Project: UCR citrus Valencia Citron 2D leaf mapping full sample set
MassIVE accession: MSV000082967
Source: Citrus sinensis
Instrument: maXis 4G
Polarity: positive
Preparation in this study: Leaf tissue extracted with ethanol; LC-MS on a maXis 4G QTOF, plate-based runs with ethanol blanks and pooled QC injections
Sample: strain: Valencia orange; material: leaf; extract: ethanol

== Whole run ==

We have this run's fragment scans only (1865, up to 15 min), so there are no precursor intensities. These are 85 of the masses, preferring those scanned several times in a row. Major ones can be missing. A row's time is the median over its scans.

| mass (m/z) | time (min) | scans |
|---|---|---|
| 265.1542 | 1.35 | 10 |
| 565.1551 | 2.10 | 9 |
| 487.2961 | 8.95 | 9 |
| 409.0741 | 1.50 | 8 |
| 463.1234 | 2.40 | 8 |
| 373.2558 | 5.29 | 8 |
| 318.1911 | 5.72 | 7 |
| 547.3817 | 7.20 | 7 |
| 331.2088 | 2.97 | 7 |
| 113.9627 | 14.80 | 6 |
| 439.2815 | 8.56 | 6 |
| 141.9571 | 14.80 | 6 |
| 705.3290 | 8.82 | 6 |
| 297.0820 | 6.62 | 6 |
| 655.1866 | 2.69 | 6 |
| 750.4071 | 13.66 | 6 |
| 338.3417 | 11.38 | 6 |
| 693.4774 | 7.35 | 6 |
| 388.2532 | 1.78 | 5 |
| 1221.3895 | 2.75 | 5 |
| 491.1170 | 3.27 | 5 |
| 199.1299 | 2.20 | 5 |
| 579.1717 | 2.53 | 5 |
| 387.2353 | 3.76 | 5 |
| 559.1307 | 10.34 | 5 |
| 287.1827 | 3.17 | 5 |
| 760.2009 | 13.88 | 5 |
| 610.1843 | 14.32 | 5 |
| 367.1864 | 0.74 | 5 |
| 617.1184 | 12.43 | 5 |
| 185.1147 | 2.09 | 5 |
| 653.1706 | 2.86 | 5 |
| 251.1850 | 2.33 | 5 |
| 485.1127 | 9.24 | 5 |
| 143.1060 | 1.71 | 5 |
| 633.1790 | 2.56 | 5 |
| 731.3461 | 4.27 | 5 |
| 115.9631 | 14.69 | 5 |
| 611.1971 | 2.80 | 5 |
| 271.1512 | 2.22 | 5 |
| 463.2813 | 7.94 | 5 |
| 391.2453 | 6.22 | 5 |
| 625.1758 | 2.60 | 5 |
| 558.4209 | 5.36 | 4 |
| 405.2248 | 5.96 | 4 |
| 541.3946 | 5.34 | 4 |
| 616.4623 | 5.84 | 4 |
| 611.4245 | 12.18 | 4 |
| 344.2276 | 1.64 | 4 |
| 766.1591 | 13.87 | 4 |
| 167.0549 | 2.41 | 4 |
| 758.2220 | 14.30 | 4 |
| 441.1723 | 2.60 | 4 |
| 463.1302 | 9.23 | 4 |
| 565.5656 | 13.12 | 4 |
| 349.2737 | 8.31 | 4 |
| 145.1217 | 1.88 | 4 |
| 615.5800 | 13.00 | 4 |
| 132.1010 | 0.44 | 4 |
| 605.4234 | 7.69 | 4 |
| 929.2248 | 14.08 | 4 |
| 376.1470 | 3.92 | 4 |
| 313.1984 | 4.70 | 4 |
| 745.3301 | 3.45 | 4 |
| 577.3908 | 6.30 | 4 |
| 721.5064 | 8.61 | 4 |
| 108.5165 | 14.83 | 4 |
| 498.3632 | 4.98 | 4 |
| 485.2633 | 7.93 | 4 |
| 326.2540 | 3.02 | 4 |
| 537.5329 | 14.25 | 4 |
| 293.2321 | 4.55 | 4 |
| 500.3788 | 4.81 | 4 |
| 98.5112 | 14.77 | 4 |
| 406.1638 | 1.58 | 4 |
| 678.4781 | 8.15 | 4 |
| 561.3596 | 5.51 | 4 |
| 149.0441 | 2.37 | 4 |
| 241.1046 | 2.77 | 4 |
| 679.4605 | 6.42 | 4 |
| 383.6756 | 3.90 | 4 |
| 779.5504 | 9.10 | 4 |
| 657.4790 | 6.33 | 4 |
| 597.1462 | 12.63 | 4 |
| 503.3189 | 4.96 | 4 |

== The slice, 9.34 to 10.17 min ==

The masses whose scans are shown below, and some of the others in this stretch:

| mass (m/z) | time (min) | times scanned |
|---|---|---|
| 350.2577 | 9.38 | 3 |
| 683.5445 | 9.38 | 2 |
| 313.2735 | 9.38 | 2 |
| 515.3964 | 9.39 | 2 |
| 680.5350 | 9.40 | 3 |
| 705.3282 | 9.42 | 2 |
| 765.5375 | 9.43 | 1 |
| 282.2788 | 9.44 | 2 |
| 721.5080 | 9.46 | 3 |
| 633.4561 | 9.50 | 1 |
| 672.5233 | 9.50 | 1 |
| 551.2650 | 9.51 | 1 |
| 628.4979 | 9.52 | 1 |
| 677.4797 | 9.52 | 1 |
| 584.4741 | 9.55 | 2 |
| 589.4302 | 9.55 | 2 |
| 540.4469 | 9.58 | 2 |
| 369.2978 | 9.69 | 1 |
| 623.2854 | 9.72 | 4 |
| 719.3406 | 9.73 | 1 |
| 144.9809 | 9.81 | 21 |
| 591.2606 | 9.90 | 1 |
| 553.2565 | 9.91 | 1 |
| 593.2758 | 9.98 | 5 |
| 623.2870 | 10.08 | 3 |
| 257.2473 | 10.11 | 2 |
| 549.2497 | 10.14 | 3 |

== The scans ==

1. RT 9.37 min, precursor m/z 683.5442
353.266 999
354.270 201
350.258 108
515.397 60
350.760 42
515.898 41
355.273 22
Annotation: Ion formula C38H76NaO8+; adduct and structure open. Confidence 0.99.
Peaks:
515.397 = C29H55O7+

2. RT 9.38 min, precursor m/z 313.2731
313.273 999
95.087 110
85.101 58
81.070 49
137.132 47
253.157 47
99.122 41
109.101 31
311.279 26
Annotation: Ion formula C19H37O3+; adduct and structure open.

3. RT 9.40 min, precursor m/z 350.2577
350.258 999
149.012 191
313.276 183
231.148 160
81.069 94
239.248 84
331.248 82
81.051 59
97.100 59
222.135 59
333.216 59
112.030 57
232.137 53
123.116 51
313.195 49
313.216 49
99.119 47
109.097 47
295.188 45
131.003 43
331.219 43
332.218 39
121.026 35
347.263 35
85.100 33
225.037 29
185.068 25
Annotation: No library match. No formula scored well. Fragments with one fitting formula: 97.100 C7H13+, 85.100 C6H13+.

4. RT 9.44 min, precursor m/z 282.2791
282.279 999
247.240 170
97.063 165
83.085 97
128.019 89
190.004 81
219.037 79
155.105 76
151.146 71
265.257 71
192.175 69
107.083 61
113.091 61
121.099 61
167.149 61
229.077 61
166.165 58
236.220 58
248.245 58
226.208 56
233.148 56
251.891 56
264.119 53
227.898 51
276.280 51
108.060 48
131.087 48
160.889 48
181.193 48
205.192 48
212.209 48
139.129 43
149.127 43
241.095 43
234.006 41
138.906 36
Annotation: Ion formula C18H36NO+; adduct and structure open.

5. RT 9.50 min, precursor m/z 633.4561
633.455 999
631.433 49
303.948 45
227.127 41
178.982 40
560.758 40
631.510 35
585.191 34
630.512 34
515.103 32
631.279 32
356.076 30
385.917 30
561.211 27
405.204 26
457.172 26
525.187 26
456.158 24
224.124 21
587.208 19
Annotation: Ion formula probably C32H66NaO10+. Another ion of the same compound would help confirm this.

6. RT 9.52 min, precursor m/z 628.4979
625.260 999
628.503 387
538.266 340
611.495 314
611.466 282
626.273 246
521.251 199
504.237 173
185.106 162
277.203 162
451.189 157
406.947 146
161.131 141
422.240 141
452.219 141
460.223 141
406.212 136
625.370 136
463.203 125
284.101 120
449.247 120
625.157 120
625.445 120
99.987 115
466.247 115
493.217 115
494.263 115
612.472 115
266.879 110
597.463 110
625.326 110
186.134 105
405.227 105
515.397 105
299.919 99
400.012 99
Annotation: Ion formula probably C32H70NO10+. This scan alone may not settle the call. Much of the strong signal is not assigned to this ion.

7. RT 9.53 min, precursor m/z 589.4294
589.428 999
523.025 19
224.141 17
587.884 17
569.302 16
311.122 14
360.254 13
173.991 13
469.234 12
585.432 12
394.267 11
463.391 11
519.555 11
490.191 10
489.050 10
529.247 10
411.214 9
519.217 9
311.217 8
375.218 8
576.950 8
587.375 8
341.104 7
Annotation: Ion formula probably C30H62NaO9+. Another ion of the same compound would help confirm this.

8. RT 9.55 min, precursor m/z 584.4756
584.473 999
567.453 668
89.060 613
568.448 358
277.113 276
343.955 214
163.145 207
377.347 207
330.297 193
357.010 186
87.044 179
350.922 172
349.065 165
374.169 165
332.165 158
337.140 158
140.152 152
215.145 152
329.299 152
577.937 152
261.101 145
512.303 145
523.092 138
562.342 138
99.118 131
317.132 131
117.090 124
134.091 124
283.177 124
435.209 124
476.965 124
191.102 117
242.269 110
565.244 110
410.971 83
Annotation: Ion formula probably C30H66NO9+. This scan alone may not settle the call.

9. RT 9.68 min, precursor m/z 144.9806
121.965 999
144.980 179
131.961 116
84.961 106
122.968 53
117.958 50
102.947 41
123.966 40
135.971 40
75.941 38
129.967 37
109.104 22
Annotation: Likely inorganic or metal-containing ion. Confidence 0.80.

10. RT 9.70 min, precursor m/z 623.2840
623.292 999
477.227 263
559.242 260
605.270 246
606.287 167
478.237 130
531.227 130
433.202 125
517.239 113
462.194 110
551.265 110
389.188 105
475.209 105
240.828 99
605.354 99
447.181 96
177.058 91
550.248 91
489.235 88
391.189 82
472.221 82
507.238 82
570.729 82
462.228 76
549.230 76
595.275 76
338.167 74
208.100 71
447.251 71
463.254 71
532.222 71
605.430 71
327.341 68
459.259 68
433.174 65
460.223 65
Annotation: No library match. Ranked ion formulas (unconfirmed): C33H40FN4O7+ 0.88. If right, neutral C33H39FN4O7, [M+H]+. Assuming C33H40FN4O7+: fragment formulas: 605.270 C33H38FN4O6+, 559.242 C32H35N2O7+, 550.248 C30H36N3O7+, 532.222 C30H31FN3O5+. Losses from the precursor: H2O to 605.270, C3H9NO2 to 532.222, C6H10O4 to 477.227, C6H8O6 to 447.251.

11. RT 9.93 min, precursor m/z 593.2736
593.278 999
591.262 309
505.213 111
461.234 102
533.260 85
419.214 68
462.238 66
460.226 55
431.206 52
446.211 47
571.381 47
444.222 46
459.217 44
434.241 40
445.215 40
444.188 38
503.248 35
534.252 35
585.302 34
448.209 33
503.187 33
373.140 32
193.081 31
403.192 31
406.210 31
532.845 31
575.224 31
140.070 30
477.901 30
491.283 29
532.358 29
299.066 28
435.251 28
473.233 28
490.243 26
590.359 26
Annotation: Ion formula probably C35H37N4O5+. This scan alone may not settle the call. Confidence 0.81.
Peaks:
140.070 = C7H10NO2+
193.081 = C6H13N2O5+
299.066 = C15H11N2O5+
373.140 = C24H21O4+
406.210 = C24H28N3O3+ (C11H9NO2 lost)
431.206 = C25H27N4O3+ (C10H10O2 lost)
434.241 = C26H32N3O3+ (C9H5NO2 lost)
444.188 = C26H26N3O4+ (C9H11NO lost)
445.215 = C32H29O2+ (C3H8N4O3 lost)
446.211 = C31H28NO2+ (C4H9N3O3 lost)
448.209 = C27H30NO5+ (C8H7N3 lost)
460.226 = C32H30NO2+ (C3H7N3O3 lost)
461.234 = C30H29N4O+ (C5H8O4 lost)
491.283 = C32H35N4O+ (C3H2O4 lost)
503.187 = C33H27O5+ (C2H10N4 lost)
593.278 = C35H37N4O5+ (precursor)

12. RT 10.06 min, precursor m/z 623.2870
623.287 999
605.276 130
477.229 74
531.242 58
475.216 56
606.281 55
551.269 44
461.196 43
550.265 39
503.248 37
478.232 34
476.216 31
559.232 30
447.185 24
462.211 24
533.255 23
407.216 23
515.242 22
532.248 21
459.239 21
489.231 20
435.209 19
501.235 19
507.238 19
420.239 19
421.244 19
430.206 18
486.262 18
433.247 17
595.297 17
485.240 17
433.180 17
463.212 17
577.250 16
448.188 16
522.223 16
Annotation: Ion formula probably C36H39N4O6+. This scan alone may not settle the call. Confidence 0.79.
Possible structures for C36H38N4O6 [M+H]+ (probability):
COC(=O)CCC1=C(C)c2cc3[nH]c(cc4[nH]c(cc5nc(cc1n2)C(CCC(=O)OC)=C5C)c(C1CO1)c4C)c(C1CO1)c3C 0.09
COC(=O)CCc1c(C)c2cc3nc(cc4nc(cc5[nH]c(cc1[nH]2)c(CCC(=O)OC)c5C)C(CC=O)=C4C)C(CC=O)=C3C 0.08
something else 0.83
Peaks:
407.216 = C21H31N2O6+
433.180 = C30H25O3+ (C6H14N4O3 lost)
447.185 = C33H23N2+
476.216 = C27H30N3O5+ (C9H9NO lost)
477.229 = C30H29N4O2+ (C6H10O4 lost)
489.231 = C31H29N4O2+ (C5H10O4 lost)
501.235 = C30H33N2O5+ (C6H6N2O lost)
503.248 = C30H35N2O5+ (C6H4N2O lost)
507.238 = C31H31N4O3+ (C5H8O3 lost)
522.223 = C33H32NO5+ (C3H7N3O lost)
531.242 = C33H31N4O3+ (C3H8O3 lost)
532.248 = C35H34NO4+ (CH5N3O2 lost)
533.255 = C33H33N4O3+ (C3H6O3 lost)
550.265 = C34H36N3O4+ (C2H3NO2 lost)
559.232 = C34H31N4O4+
605.276 = C36H37N4O5+ (H2O lost)
623.287 = C36H39N4O6+ (precursor)

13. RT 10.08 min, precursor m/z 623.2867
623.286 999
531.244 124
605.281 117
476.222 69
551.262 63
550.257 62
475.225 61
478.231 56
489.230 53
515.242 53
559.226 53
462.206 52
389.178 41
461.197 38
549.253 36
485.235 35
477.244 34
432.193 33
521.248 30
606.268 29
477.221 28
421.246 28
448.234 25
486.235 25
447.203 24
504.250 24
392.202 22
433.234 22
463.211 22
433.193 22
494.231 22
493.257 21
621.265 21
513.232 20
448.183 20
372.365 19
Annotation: Ion formula probably C36H39N4O6+. This scan alone may not settle the call. Confidence 0.79.
Possible structures for C36H38N4O6 [M+H]+ (probability):
COC(=O)CCC1=C(C)c2cc3[nH]c(cc4[nH]c(cc5nc(cc1n2)C(CCC(=O)OC)=C5C)c(C1CO1)c4C)c(C1CO1)c3C 0.09
COC(=O)CCc1c(C)c2cc3nc(cc4nc(cc5[nH]c(cc1[nH]2)c(CCC(=O)OC)c5C)C(CC=O)=C4C)C(CC=O)=C3C 0.08
something else 0.83
Peaks:
448.183 = C25H26N3O5+ (C11H13NO lost)
462.206 = C31H28NO3+ (C5H11N3O3 lost)
476.222 = C32H30NO3+ (C4H9N3O3 lost)
477.244 = C33H33O3+ (C3H6N4O3 lost)
478.231 = C27H32N3O5+ (C9H7NO lost)
486.235 = C29H32N3O4+ (C7H7NO2 lost)
531.244 = C31H35N2O6+ (C5H4N2 lost)
549.253 = C33H33N4O4+ (C3H6O2 lost)
550.257 = C35H36NO5+ (CH3N3O lost)
551.262 = C33H35N4O4+ (C3H4O2 lost)
623.286 = C36H39N4O6+ (precursor)

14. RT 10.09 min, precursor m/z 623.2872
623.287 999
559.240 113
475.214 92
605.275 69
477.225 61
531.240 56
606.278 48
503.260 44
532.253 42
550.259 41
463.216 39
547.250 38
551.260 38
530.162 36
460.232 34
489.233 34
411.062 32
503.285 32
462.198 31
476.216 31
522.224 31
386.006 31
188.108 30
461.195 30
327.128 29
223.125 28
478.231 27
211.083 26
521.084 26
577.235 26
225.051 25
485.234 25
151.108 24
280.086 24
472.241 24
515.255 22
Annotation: Ion formula probably C36H39N4O6+. Confidence 0.59. Class: Tetrapyrroles and derivatives.
Possible structures for C36H38N4O6 [M+H]+ (probability):
C=Cc1c2[nH]c(c1C)C=C1NC(=C3c4[nH]c(c(C)c4C(=O)C3C(=O)OC)C=c3[nH]c(c(C=O)c3CC)=C2)C(CCC(=O)OC)C1C 0.14
something else 0.86
Peaks:
151.108 = C5H15N2O3+
188.108 = C12H14NO+
225.051 = C9H9N2O5+
280.086 = C19H10N3+
327.128 = C13H19N4O6+
463.216 = C34H27N2+
478.231 = C27H32N3O5+ (C9H7NO lost)
515.255 = C31H35N2O5+ (C5H4N2O lost)
522.224 = C33H32NO5+ (C3H7N3O lost)
531.240 = C33H31N4O3+ (C3H8O3 lost)
550.259 = C35H36NO5+ (CH3N3O lost)
551.260 = C33H35N4O4+ (C3H4O2 lost)
577.235 = C35H33N2O6+ (CH6N2 lost)
605.275 = C36H37N4O5+ (H2O lost)
623.287 = C36H39N4O6+ (precursor)

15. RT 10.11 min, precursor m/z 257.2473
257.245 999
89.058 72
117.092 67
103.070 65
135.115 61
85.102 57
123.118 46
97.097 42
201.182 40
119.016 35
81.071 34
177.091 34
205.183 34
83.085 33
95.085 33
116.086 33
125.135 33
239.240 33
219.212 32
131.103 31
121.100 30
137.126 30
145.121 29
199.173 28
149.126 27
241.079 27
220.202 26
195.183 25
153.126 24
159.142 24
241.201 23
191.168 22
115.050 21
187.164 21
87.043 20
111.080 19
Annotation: Ion formula C16H33O2+; adduct and structure open.

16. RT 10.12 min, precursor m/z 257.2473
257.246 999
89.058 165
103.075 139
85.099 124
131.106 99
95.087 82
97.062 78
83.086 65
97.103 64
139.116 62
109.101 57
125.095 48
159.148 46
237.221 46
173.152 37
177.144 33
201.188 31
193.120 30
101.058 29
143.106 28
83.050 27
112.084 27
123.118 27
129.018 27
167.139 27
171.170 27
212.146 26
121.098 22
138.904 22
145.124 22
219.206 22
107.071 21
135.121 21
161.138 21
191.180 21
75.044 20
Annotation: Ion formula C16H33O2+; adduct and structure open.

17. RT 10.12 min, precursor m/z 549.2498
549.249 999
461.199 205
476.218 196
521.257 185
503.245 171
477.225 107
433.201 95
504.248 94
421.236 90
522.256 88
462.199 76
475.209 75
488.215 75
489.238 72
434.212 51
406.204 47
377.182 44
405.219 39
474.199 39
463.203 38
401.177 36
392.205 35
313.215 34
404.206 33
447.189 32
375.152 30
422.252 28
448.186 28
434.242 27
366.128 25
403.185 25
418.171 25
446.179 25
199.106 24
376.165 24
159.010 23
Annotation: Ion formula probably C33H33N4O4+. Confidence 0.57.
Peaks:
199.106 = C9H15N2O3+
376.165 = C22H22N3O3+ (C11H11NO lost)
377.182 = C23H25N2O3+ (C10H8N2O lost)
401.177 = C27H21N4+ (C6H12O4 lost)
433.201 = C28H25N4O+ (C5H8O3 lost)
434.212 = C30H28NO2+ (C3H5N3O2 lost)
448.186 = C30H26NO3+ (C3H7N3O lost)
461.199 = C29H25N4O2+ (C4H8O2 lost)
475.209 = C30H27N4O2+ (C3H6O2 lost)
476.218 = C32H30NO3+ (CH3N3O lost)
477.225 = C30H29N4O2+ (C3H4O2 lost)
503.245 = C32H31N4O2+ (CH2O2 lost)
521.257 = C32H33N4O3+ (CO lost)
549.249 = C33H33N4O4+ (precursor)

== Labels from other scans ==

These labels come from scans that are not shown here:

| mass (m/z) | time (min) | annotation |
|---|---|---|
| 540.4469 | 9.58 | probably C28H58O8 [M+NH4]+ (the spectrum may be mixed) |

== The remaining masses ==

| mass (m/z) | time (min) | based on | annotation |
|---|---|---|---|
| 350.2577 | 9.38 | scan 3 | unassigned |
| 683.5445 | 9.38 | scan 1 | C38H76NaO8+ |
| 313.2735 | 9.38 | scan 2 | probably C19H37O3+ |
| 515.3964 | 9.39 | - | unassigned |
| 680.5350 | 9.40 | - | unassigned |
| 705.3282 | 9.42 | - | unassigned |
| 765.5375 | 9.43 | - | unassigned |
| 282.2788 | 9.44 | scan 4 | probably C18H36NO+ |
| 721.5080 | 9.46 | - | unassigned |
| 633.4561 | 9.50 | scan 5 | tentatively C32H66NaO10+ |
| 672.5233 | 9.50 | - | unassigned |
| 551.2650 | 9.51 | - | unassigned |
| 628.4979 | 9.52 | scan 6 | tentatively C32H70NO10+ (the spectrum may be mixed) |
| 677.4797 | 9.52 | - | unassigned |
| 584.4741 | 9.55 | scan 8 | tentatively C30H66NO9+ |
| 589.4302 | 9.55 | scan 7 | tentatively C30H62NaO9+ |
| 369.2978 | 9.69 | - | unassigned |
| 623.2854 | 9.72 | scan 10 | unassigned |
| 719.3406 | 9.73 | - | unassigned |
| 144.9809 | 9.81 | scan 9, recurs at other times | probably an inorganic or metal-containing ion (perhaps background, or a peak's tail) |
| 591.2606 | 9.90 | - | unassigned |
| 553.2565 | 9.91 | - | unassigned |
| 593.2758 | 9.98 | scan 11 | tentatively C35H37N4O5+ |
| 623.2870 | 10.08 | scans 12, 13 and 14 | tentatively C36H39N4O6+ |
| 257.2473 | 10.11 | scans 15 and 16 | probably C16H33O2+ |
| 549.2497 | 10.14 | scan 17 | tentatively C33H33N4O4+ |